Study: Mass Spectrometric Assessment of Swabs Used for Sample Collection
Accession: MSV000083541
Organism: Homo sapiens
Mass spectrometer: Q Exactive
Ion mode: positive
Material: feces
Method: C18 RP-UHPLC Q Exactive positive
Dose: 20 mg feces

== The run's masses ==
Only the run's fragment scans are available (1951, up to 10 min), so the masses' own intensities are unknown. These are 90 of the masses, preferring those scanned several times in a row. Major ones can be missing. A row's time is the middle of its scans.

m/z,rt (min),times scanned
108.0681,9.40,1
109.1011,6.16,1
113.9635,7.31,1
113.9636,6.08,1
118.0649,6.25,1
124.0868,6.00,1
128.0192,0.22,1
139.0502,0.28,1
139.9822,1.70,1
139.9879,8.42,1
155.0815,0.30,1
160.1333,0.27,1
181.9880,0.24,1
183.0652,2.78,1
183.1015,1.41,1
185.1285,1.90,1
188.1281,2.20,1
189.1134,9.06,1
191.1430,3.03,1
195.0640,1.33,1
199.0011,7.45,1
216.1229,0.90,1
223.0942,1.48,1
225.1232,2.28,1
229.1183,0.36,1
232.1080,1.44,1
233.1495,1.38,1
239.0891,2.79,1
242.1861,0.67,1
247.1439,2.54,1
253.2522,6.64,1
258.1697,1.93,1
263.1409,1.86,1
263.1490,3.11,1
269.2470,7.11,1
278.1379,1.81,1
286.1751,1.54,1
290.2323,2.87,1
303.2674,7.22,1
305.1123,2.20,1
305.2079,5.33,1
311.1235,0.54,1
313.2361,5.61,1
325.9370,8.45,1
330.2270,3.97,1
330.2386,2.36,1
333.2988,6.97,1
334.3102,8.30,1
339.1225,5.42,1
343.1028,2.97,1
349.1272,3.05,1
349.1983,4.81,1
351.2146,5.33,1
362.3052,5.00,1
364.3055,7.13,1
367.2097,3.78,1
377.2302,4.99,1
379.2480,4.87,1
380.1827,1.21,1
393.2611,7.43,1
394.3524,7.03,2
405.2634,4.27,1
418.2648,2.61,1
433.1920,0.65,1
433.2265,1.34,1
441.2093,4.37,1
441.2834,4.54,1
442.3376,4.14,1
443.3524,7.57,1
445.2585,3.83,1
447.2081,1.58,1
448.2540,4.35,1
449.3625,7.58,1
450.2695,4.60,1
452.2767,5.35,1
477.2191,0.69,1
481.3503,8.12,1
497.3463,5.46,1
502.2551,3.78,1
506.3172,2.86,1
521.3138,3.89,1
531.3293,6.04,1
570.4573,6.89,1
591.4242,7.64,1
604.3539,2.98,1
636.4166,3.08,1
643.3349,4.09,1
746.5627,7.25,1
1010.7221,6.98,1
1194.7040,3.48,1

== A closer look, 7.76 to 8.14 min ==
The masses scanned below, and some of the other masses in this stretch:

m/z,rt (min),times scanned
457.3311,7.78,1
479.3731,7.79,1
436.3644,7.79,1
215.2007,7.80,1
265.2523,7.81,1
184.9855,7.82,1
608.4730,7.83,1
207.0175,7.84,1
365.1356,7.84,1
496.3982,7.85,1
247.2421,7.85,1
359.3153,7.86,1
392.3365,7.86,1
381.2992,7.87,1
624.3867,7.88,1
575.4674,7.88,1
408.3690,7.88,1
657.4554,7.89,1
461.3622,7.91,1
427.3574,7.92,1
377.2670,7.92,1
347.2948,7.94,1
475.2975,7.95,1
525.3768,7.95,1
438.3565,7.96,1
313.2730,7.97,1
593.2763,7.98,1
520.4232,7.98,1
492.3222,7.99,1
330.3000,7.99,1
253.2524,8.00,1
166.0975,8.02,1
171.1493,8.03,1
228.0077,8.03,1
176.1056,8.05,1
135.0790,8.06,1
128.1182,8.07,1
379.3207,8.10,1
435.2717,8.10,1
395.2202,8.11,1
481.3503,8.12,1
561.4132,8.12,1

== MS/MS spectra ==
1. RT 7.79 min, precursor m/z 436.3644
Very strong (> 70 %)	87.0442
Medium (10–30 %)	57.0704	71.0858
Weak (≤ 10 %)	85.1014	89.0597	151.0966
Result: C23H50NO6+; most likely C23H46O6 as [M+NH4]+. No structure assigned. Estimated probability 0.81.
Candidates for C23H46O6 [M+NH4]+, with the chance of each:
  2-[2-[2-(2-tridecoxyethoxy)ethoxy]ethoxy]ethyl acetate, CCCCCCCCCCCCCOCCOCCOCCOCCOC(C)=O (0.48)
  none of these (0.52)
Assigned peaks:
  57.0704 = C4H9+
  71.0858 = C5H11+
  85.1014 = C6H13+
  87.0442 = C4H7O2+
  151.0966 = C6H15O4+

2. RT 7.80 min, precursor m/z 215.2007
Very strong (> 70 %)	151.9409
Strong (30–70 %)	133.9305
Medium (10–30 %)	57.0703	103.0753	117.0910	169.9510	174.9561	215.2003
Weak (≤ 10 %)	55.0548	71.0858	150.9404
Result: Tentative composition C13H27O2+. Some main peaks are unassigned, so the spectrum may be mixed.

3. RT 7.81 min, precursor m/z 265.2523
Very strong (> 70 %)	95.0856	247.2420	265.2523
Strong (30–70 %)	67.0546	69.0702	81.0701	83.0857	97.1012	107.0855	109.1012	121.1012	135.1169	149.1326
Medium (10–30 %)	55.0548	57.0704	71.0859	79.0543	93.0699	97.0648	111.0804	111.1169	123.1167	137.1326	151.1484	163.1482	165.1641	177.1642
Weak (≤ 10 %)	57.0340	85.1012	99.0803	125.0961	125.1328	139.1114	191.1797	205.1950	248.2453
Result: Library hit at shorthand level: FA 18:1 | C18H34O2 | [M+H-H2O]+.
Assigned peaks:
  55.0548 = C4H7+
  57.0340 = C3H5O+
  57.0704 = C4H9+
  67.0546 = C5H7+ (C13H26O lost)
  69.0702 = C5H9+ (C13H24O lost)
  71.0859 = C5H11+ (C13H22O lost)
  79.0543 = C6H7+ (C12H26O lost)
  81.0701 = C6H9+ (C12H24O lost)
  83.0857 = C6H11+ (C12H22O lost)
  85.1012 = C6H13+ (C12H20O lost)
  93.0699 = C7H9+ (C11H24O lost)
  95.0856 = C7H11+ (C11H22O lost)
  97.0648 = C6H9O+ (C12H24 lost)
  97.1012 = C7H13+ (C11H20O lost)
  99.0803 = C6H11O+ (C12H22 lost)
  107.0855 = C8H11+ (C10H22O lost)
  109.1012 = C8H13+ (C10H20O lost)
  111.0804 = C7H11O+ (C11H22 lost)
  111.1169 = C8H15+ (C10H18O lost)
  121.1012 = C9H13+ (C9H20O lost)
  123.1167 = C9H15+ (C9H18O lost)
  125.0961 = C8H13O+ (C10H20 lost)
  125.1328 = C9H17+ (C9H16O lost)
  135.1169 = C10H15+ (C8H18O lost)
  137.1326 = C10H17+ (C8H16O lost)
  139.1114 = C9H15O+ (C9H18 lost)
  149.1326 = C11H17+ (C7H16O lost)
  151.1484 = C11H19+ (C7H14O lost)
  163.1482 = C12H19+ (C6H14O lost)
  165.1641 = C12H21+ (C6H12O lost)
  177.1642 = C13H21+ (C5H12O lost)
  191.1797 = C14H23+ (C4H10O lost)
  247.2420 = C18H31+ (H2O lost)
  265.2523 = precursor

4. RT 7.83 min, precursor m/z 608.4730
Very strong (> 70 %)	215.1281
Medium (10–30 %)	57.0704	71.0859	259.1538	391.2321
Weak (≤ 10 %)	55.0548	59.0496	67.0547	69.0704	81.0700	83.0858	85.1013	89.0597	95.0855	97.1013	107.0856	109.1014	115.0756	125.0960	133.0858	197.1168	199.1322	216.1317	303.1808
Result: Tentative composition C32H66NO9+. Estimated probability 0.63.
Assigned peaks:
  57.0704 = C4H9+
  59.0496 = C3H7O+
  67.0547 = C5H7+
  71.0859 = C5H11+
  81.0700 = C6H9+
  85.1013 = C6H13+
  95.0855 = C7H11+
  97.1013 = C7H13+
  107.0856 = C8H11+
  125.0960 = C8H13O+
  199.1322 = C11H19O3+
  215.1281 = C11H19O4+
  259.1538 = C13H23O5+
  303.1808 = C15H27O6+

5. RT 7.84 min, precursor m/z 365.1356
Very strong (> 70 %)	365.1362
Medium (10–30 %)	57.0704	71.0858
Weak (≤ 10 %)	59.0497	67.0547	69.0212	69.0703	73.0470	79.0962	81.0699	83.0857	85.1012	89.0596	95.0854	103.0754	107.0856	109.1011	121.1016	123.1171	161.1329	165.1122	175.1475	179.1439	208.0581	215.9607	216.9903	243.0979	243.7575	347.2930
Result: Tentative composition C20H22NaO5+. Estimated probability 0.61.
Assigned peaks:
  57.0704 = C4H9+
  59.0497 = C3H7O+
  67.0547 = C5H7+
  69.0703 = C5H9+
  71.0858 = C5H11+
  81.0699 = C6H9+
  83.0857 = C6H11+
  85.1012 = C6H13+
  95.0854 = C7H11+
  103.0754 = C5H11O2+
  107.0856 = C8H11+
  109.1011 = C8H13+
  121.1016 = C9H13+
  123.1171 = C9H15+
  161.1329 = C12H17+
  175.1475 = C13H19+ (C7H3NaO5 lost)
  179.1439 = C12H19O+ (C8H3NaO4 lost)
  243.0979 = C13H16NaO3+ (C7H6O2 lost)
  365.1362 = precursor

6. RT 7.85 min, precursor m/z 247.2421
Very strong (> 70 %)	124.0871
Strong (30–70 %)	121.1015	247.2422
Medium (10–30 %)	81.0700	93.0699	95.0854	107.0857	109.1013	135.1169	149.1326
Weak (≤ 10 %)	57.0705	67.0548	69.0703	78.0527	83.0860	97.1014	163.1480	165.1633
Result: Elutes with scan 3, and together they fit one molecule, C18H34O2, as [M+H-H2O]+ there and [M+H-2H2O]+ here. So this ion is probably C18H31+.
Candidates, with the chance of each:
  octadeca-7,9,12-trien-6-ol, CCCCCC=CCC=CC=CC(O)CCCCC as [M+H-H2O]+ (0.16)
  octadeca-9,12,15-trien-8-ol, CCC=CCC=CCC=CC(O)CCCCCCC as [M+H-H2O]+ (0.08)
  octadeca-3,6,9,12-tetraene, CCC=CCC=CCC=CCC=CCCCCC as [M+H]+ (0.06)
  none of these (0.70)
Assigned peaks:
  57.0705 = C4H9+ (C14H22 lost)
  67.0548 = C5H7+ (C13H24 lost)
  69.0703 = C5H9+ (C13H22 lost)
  81.0700 = C6H9+ (C12H22 lost)
  83.0860 = C6H11+ (C12H20 lost)
  93.0699 = C7H9+ (C11H22 lost)
  95.0854 = C7H11+ (C11H20 lost)
  97.1014 = C7H13+ (C11H18 lost)
  107.0857 = C8H11+ (C10H20 lost)
  109.1013 = C8H13+ (C10H18 lost)
  121.1015 = C9H13+ (C9H18 lost)
  135.1169 = C10H15+ (C8H16 lost)
  149.1326 = C11H17+ (C7H14 lost)
  163.1480 = C12H19+ (C6H12 lost)
  165.1633 = C12H21+ (C6H10 lost)
  247.2422 = precursor

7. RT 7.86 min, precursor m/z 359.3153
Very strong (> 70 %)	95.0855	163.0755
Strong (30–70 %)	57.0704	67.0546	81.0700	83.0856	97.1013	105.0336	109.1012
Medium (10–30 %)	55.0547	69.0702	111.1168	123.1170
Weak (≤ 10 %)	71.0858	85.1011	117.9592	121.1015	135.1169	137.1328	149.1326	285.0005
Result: C21H43O4+; most likely C21H42O4 as [M+H]+. No structure assigned. Estimated probability 0.96. Class: Fatty Acyls.
Assigned peaks:
  55.0547 = C4H7+
  57.0704 = C4H9+
  67.0546 = C5H7+
  69.0702 = C5H9+
  81.0700 = C6H9+
  83.0856 = C6H11+
  85.1011 = C6H13+
  95.0855 = C7H11+
  97.1013 = C7H13+
  109.1012 = C8H13+
  111.1168 = C8H15+
  121.1015 = C9H13+
  123.1170 = C9H15+
  135.1169 = C10H15+

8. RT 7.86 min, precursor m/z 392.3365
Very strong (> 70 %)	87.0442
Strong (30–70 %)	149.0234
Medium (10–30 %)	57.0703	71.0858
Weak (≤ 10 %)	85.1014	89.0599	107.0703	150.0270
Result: [M+NH4]+ of C21H42O5; a weak lead is 2-[2-(2-tridecoxyethoxy)ethoxy]ethyl acetate, CCCCCCCCCCCCCOCCOCCOCCOC(C)=O or something close to it. Estimated probability 0.64.
Assigned peaks:
  57.0703 = C4H9+
  71.0858 = C5H11+
  85.1014 = C6H13+
  87.0442 = C4H7O2+
  107.0703 = C4H11O3+

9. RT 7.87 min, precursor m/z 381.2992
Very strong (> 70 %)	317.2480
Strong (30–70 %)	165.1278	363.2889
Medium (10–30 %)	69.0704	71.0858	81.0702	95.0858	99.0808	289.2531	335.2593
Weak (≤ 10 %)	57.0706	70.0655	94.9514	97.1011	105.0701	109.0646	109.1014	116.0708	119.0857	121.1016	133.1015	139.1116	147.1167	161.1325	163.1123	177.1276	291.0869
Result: Ion formula C23H41O4+; adduct and structure open. Estimated probability 0.93.
Assigned peaks:
  57.0706 = C4H9+
  69.0704 = C5H9+
  71.0858 = C5H11+
  81.0702 = C6H9+
  95.0858 = C7H11+
  97.1011 = C7H13+
  99.0808 = C6H11O+
  105.0701 = C8H9+
  109.0646 = C7H9O+
  109.1014 = C8H13+
  119.0857 = C9H11+
  121.1016 = C9H13+
  133.1015 = C10H13+
  139.1116 = C9H15O+
  147.1167 = C11H15+
  161.1325 = C12H17+
  163.1123 = C11H15O+
  165.1278 = C11H17O+
  177.1276 = C12H17O+
  289.2531 = C20H33O+ (C3H8O3 lost)
  317.2480 = C21H33O2+
  335.2593 = C21H35O3+ (C2H6O lost)
  363.2889 = C23H39O3+ (H2O lost)

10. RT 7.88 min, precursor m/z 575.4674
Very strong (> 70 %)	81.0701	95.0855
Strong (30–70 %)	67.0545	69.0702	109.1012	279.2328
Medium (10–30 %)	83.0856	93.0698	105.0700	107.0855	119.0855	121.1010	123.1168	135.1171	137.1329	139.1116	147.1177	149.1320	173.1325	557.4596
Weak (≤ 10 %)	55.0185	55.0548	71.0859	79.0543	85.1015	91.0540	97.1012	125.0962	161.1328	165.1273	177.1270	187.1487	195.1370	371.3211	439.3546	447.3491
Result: Tentative composition C36H63O5+.
Assigned peaks:
  55.0185 = C3H3O+
  55.0548 = C4H7+
  67.0545 = C5H7+
  69.0702 = C5H9+
  71.0859 = C5H11+
  79.0543 = C6H7+
  81.0701 = C6H9+
  83.0856 = C6H11+
  85.1015 = C6H13+
  91.0540 = C7H7+
  93.0698 = C7H9+
  95.0855 = C7H11+
  97.1012 = C7H13+
  105.0700 = C8H9+
  107.0855 = C8H11+
  109.1012 = C8H13+
  119.0855 = C9H11+
  121.1010 = C9H13+
  123.1168 = C9H15+
  125.0962 = C8H13O+
  135.1171 = C10H15+
  137.1329 = C10H17+
  139.1116 = C9H15O+
  147.1177 = C11H15+
  149.1320 = C11H17+
  161.1328 = C12H17+
  165.1273 = C11H17O+
  173.1325 = C13H17+
  177.1270 = C12H17O+
  187.1487 = C14H19+
  195.1370 = C12H19O2+
  279.2328 = C18H31O2+
  447.3491 = C28H47O4+ (C8H16O lost)
  557.4596 = C36H61O4+ (H2O lost)

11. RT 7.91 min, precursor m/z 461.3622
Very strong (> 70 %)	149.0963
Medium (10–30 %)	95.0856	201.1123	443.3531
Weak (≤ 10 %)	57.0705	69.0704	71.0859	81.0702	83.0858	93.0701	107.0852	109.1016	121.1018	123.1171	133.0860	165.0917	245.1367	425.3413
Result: Tentative composition C29H49O4+. Estimated probability 0.82.
Assigned peaks:
  57.0705 = C4H9+
  69.0704 = C5H9+
  71.0859 = C5H11+
  81.0702 = C6H9+
  95.0856 = C7H11+
  107.0852 = C8H11+
  109.1016 = C8H13+
  123.1171 = C9H15+
  149.0963 = C10H13O+
  201.1123 = C10H17O4+
  443.3531 = C29H47O3+ (H2O lost)

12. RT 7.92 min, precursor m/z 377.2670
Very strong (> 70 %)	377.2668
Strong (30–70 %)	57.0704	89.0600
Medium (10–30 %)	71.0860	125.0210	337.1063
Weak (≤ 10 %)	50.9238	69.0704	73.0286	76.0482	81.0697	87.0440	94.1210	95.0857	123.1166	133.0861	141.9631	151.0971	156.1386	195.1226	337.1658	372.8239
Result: By mass alone: 156.1386 C9H18NO+, 133.0861 C6H13O3+, 123.1166 C9H15+, 95.0857 C7H11+, 89.0600 C4H9O2+, 87.0440 C4H7O2+, 81.0697 C6H9+, 73.0286 C3H5O2+, 71.0860 C5H11+, 69.0704 C5H9+, 57.0704 C4H9+.

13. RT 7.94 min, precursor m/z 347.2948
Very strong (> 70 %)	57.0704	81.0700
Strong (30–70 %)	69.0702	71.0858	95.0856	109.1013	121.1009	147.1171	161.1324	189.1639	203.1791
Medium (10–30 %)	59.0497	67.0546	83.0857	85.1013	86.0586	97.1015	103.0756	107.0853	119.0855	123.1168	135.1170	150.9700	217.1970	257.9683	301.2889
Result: Ion formula C23H39O2+; adduct and structure open. Estimated probability 0.99.
Assigned peaks:
  57.0704 = C4H9+
  59.0497 = C3H7O+
  67.0546 = C5H7+
  69.0702 = C5H9+
  71.0858 = C5H11+
  81.0700 = C6H9+
  83.0857 = C6H11+
  85.1013 = C6H13+
  95.0856 = C7H11+
  97.1015 = C7H13+
  103.0756 = C5H11O2+
  107.0853 = C8H11+
  109.1013 = C8H13+
  119.0855 = C9H11+
  121.1009 = C9H13+
  123.1168 = C9H15+
  135.1170 = C10H15+
  147.1171 = C11H15+
  161.1324 = C12H17+ (C11H22O2 lost)
  189.1639 = C14H21+ (C9H18O2 lost)
  203.1791 = C15H23+ (C8H16O2 lost)
  301.2889 = C22H37+ (CH2O2 lost)

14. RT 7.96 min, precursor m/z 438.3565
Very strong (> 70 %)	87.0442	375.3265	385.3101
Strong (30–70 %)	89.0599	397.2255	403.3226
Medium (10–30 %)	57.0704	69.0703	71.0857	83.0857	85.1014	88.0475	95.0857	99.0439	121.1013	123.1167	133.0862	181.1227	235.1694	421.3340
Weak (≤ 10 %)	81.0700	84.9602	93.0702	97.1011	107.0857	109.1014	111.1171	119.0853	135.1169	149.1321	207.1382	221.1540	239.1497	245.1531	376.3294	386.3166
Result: C26H48NO4+; most likely C26H44O4 as [M+NH4]+. No structure assigned. Estimated probability 0.95.
Assigned peaks:
  57.0704 = C4H9+
  69.0703 = C5H9+
  71.0857 = C5H11+
  81.0700 = C6H9+
  83.0857 = C6H11+
  85.1014 = C6H13+
  87.0442 = C4H7O2+
  93.0702 = C7H9+
  95.0857 = C7H11+
  97.1011 = C7H13+
  99.0439 = C5H7O2+
  107.0857 = C8H11+
  109.1014 = C8H13+
  111.1171 = C8H15+
  119.0853 = C9H11+
  121.1013 = C9H13+
  123.1167 = C9H15+
  135.1169 = C10H15+
  149.1321 = C11H17+
  181.1227 = C11H17O2+
  207.1382 = C13H19O2+
  221.1540 = C14H21O2+
  235.1694 = C15H23O2+
  375.3265 = C25H43O2+ (CH5NO2 lost)
  385.3101 = C26H41O2+ (2 H2O + NH3 lost)
  403.3226 = C26H43O3+ (H2O + NH3 lost)

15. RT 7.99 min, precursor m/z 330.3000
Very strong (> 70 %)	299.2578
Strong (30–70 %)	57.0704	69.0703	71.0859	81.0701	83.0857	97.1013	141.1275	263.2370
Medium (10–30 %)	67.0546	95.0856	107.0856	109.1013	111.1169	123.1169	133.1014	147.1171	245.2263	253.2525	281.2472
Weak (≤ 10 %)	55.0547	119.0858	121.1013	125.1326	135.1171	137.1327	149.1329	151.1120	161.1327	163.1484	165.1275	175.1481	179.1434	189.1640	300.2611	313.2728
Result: Ion formula C19H40NO3+; adduct and structure open. Estimated probability 1.00. Class: Fatty Acyls.
Assigned peaks:
  55.0547 = C4H7+
  57.0704 = C4H9+
  67.0546 = C5H7+
  69.0703 = C5H9+
  71.0859 = C5H11+
  81.0701 = C6H9+
  83.0857 = C6H11+
  95.0856 = C7H11+
  97.1013 = C7H13+
  107.0856 = C8H11+
  109.1013 = C8H13+
  111.1169 = C8H15+
  119.0858 = C9H11+
  121.1013 = C9H13+
  123.1169 = C9H15+
  125.1326 = C9H17+
  133.1014 = C10H13+
  135.1171 = C10H15+
  137.1327 = C10H17+
  141.1275 = C9H17O+ (C10H23NO2 lost)
  147.1171 = C11H15+
  149.1329 = C11H17+
  151.1120 = C10H15O+
  161.1327 = C12H17+
  163.1484 = C12H19+
  165.1275 = C11H17O+
  175.1481 = C13H19+
  179.1434 = C12H19O+
  245.2263 = C18H29+
  253.2525 = C17H33O+ (C2H7NO2 lost)
  263.2370 = C18H31O+
  281.2472 = C18H33O2+
  299.2578 = C18H35O3+ (CH5N lost)
  313.2728 = C19H37O3+ (NH3 lost)

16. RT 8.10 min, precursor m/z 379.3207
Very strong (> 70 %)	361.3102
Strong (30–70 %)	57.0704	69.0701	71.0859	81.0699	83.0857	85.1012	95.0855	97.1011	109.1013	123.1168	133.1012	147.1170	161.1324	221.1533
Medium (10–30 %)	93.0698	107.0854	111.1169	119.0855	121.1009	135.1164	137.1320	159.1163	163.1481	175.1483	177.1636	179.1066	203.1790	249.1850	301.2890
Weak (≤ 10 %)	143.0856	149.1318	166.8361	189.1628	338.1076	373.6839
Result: Ion formula C24H43O3+; adduct and structure open. Estimated probability 0.95.
Candidates for C24H42O3 [M+H]+, with the chance of each:
  3-[(E)-icos-3-enyl]oxolane-2,5-dione, CCCCCCCCCCCCCCCCC=CCCC1CC(=O)OC1=O (0.25)
  2-[(Z,2S)-2-hydroxynonadec-10-enyl]-2,3-dihydropyran-6-one, CCCCCCCCC=CCCCCCCCC(O)CC1CC=CC(=O)O1 (0.03)
  3-(18-methylnonadec-1-enyl)oxolane-2,5-dione, CC(C)CCCCCCCCCCCCCCCC=CC1CC(=O)OC1=O (0.03)
  CCCCC(C)CC(C)C=CC1C(C)CC(O)C1CCCCC=CC(=O)O (0.03)
  none of these (0.66)
Assigned peaks:
  57.0704 = C4H9+
  69.0701 = C5H9+
  71.0859 = C5H11+
  81.0699 = C6H9+
  83.0857 = C6H11+
  85.1012 = C6H13+
  93.0698 = C7H9+
  95.0855 = C7H11+
  97.1011 = C7H13+
  107.0854 = C8H11+
  109.1013 = C8H13+
  111.1169 = C8H15+
  119.0855 = C9H11+
  121.1009 = C9H13+
  123.1168 = C9H15+
  133.1012 = C10H13+
  135.1164 = C10H15+
  137.1320 = C10H17+
  143.0856 = C11H11+
  147.1170 = C11H15+
  149.1318 = C11H17+
  159.1163 = C12H15+
  161.1324 = C12H17+
  163.1481 = C12H19+
  175.1483 = C13H19+
  177.1636 = C13H21+
  179.1066 = C11H15O2+
  189.1628 = C14H21+ (C10H22O3 lost)
  203.1790 = C15H23+ (C9H20O3 lost)
  221.1533 = C14H21O2+ (C10H22O lost)
  249.1850 = C16H25O2+ (C8H18O lost)
  301.2890 = C22H37+ (C2H6O3 lost)
  361.3102 = C24H41O2+ (H2O lost)

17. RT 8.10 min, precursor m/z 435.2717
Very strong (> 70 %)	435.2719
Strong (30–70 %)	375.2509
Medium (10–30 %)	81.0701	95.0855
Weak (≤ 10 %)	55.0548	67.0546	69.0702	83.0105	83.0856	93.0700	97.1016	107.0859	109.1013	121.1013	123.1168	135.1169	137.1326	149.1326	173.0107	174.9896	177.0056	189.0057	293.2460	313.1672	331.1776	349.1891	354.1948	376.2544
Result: C23H40NaO6+; most likely C23H40O6 as [M+Na]+. No structure assigned. Estimated probability 0.96.
Candidates for C23H40O6 [M+Na]+, with the chance of each:
  2,4-diacetyloxyheptadec-16-enyl acetate, C=CCCCCCCCCCCCC(CC(COC(C)=O)OC(C)=O)OC(C)=O (0.28)
  none of these (0.72)
Assigned peaks:
  67.0546 = C5H7+
  69.0702 = C5H9+
  81.0701 = C6H9+
  83.0856 = C6H11+
  95.0855 = C7H11+
  97.1016 = C7H13+
  109.1013 = C8H13+
  121.1013 = C9H13+
  123.1168 = C9H15+
  135.1169 = C10H15+
  149.1326 = C11H17+
  375.2509 = C21H36NaO4+ (C2H4O2 lost)
  435.2719 = precursor

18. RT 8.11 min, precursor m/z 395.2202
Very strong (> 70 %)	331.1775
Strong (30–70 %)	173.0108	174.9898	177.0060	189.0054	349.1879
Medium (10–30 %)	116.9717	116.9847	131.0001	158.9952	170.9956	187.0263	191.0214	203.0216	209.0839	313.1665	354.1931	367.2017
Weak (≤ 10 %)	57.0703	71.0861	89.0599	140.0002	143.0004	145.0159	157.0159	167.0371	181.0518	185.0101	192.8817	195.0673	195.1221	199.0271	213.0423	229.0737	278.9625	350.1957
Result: By mass alone: 89.0599 C4H9O2+, 57.0703 C4H9+.

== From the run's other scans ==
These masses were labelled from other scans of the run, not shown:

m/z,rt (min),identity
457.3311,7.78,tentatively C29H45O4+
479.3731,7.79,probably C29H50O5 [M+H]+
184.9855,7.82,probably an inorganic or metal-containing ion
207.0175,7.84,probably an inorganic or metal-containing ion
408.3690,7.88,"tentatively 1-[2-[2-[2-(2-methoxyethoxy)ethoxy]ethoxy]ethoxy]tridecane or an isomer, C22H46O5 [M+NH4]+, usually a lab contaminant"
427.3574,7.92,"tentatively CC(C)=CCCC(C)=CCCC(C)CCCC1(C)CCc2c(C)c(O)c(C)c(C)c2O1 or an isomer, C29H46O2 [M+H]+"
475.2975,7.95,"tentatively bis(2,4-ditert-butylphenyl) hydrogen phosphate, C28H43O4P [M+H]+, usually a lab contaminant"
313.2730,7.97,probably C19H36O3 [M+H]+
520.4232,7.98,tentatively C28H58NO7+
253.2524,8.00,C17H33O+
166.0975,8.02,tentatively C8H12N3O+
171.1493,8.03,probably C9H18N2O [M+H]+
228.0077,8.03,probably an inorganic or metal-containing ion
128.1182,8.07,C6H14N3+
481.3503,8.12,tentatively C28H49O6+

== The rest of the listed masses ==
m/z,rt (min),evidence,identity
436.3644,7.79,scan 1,probably C23H46O6 [M+NH4]+
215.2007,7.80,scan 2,tentatively C13H27O2+ (the spectrum may be mixed)
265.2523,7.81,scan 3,"putatively FA 18:1, C18H34O2 [M+H-H2O]+"
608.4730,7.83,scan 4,tentatively C32H66NO9+
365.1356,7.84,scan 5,tentatively C20H22NaO5+
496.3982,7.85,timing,probably [M+NH4]+ of the molecule that gives 479.3731 (C29H50O5)
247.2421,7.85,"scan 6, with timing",probably [M+H-2H2O]+ of the molecule that gives 265.2523 (putatively FA 18:1)
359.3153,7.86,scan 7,probably C21H42O4 [M+H]+
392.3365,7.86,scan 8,"tentatively 2-[2-(2-tridecoxyethoxy)ethoxy]ethyl acetate or an isomer, C21H42O5 [M+NH4]+, usually a lab contaminant"
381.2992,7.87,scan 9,C23H41O4+
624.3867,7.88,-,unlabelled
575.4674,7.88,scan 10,tentatively C36H63O5+
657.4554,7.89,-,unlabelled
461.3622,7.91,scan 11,tentatively C29H49O4+
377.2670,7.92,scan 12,unlabelled
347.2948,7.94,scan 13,C23H39O2+
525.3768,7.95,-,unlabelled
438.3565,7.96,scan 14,probably C26H44O4 [M+NH4]+
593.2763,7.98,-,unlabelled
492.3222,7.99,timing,"probably [M+NH4]+ of the molecule that gives 475.2975 (C28H43O4P), usually a lab contaminant"
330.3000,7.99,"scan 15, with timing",probably [M+NH4]+ of the molecule that gives 313.2730 (C19H36O3)
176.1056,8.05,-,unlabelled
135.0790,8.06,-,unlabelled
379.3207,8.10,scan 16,C24H43O3+
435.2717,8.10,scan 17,probably C23H40O6 [M+Na]+
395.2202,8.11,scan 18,unlabelled
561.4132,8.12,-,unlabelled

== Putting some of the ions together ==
- At 7.79 min, 2 masses probably come from one molecule, C29H50O5: 479.3731 [M+H]+ and 496.3982 [M+NH4]+.
- At 7.81 min, 2 masses probably come from one molecule, putatively FA 18:1 (C18H34O2): 265.2523 [M+H-H2O]+ and 247.2421 [M+H-2H2O]+.
- At 7.95 min, 2 masses probably come from one molecule, tentatively bis(2,4-ditert-butylphenyl) hydrogen phosphate (C28H43O4P), usually a lab contaminant: 475.2975 [M+H]+ and 492.3222 [M+NH4]+.
- At 7.97 min, 2 masses probably come from one molecule, C19H36O3: 313.2730 [M+H]+ and 330.3000 [M+NH4]+.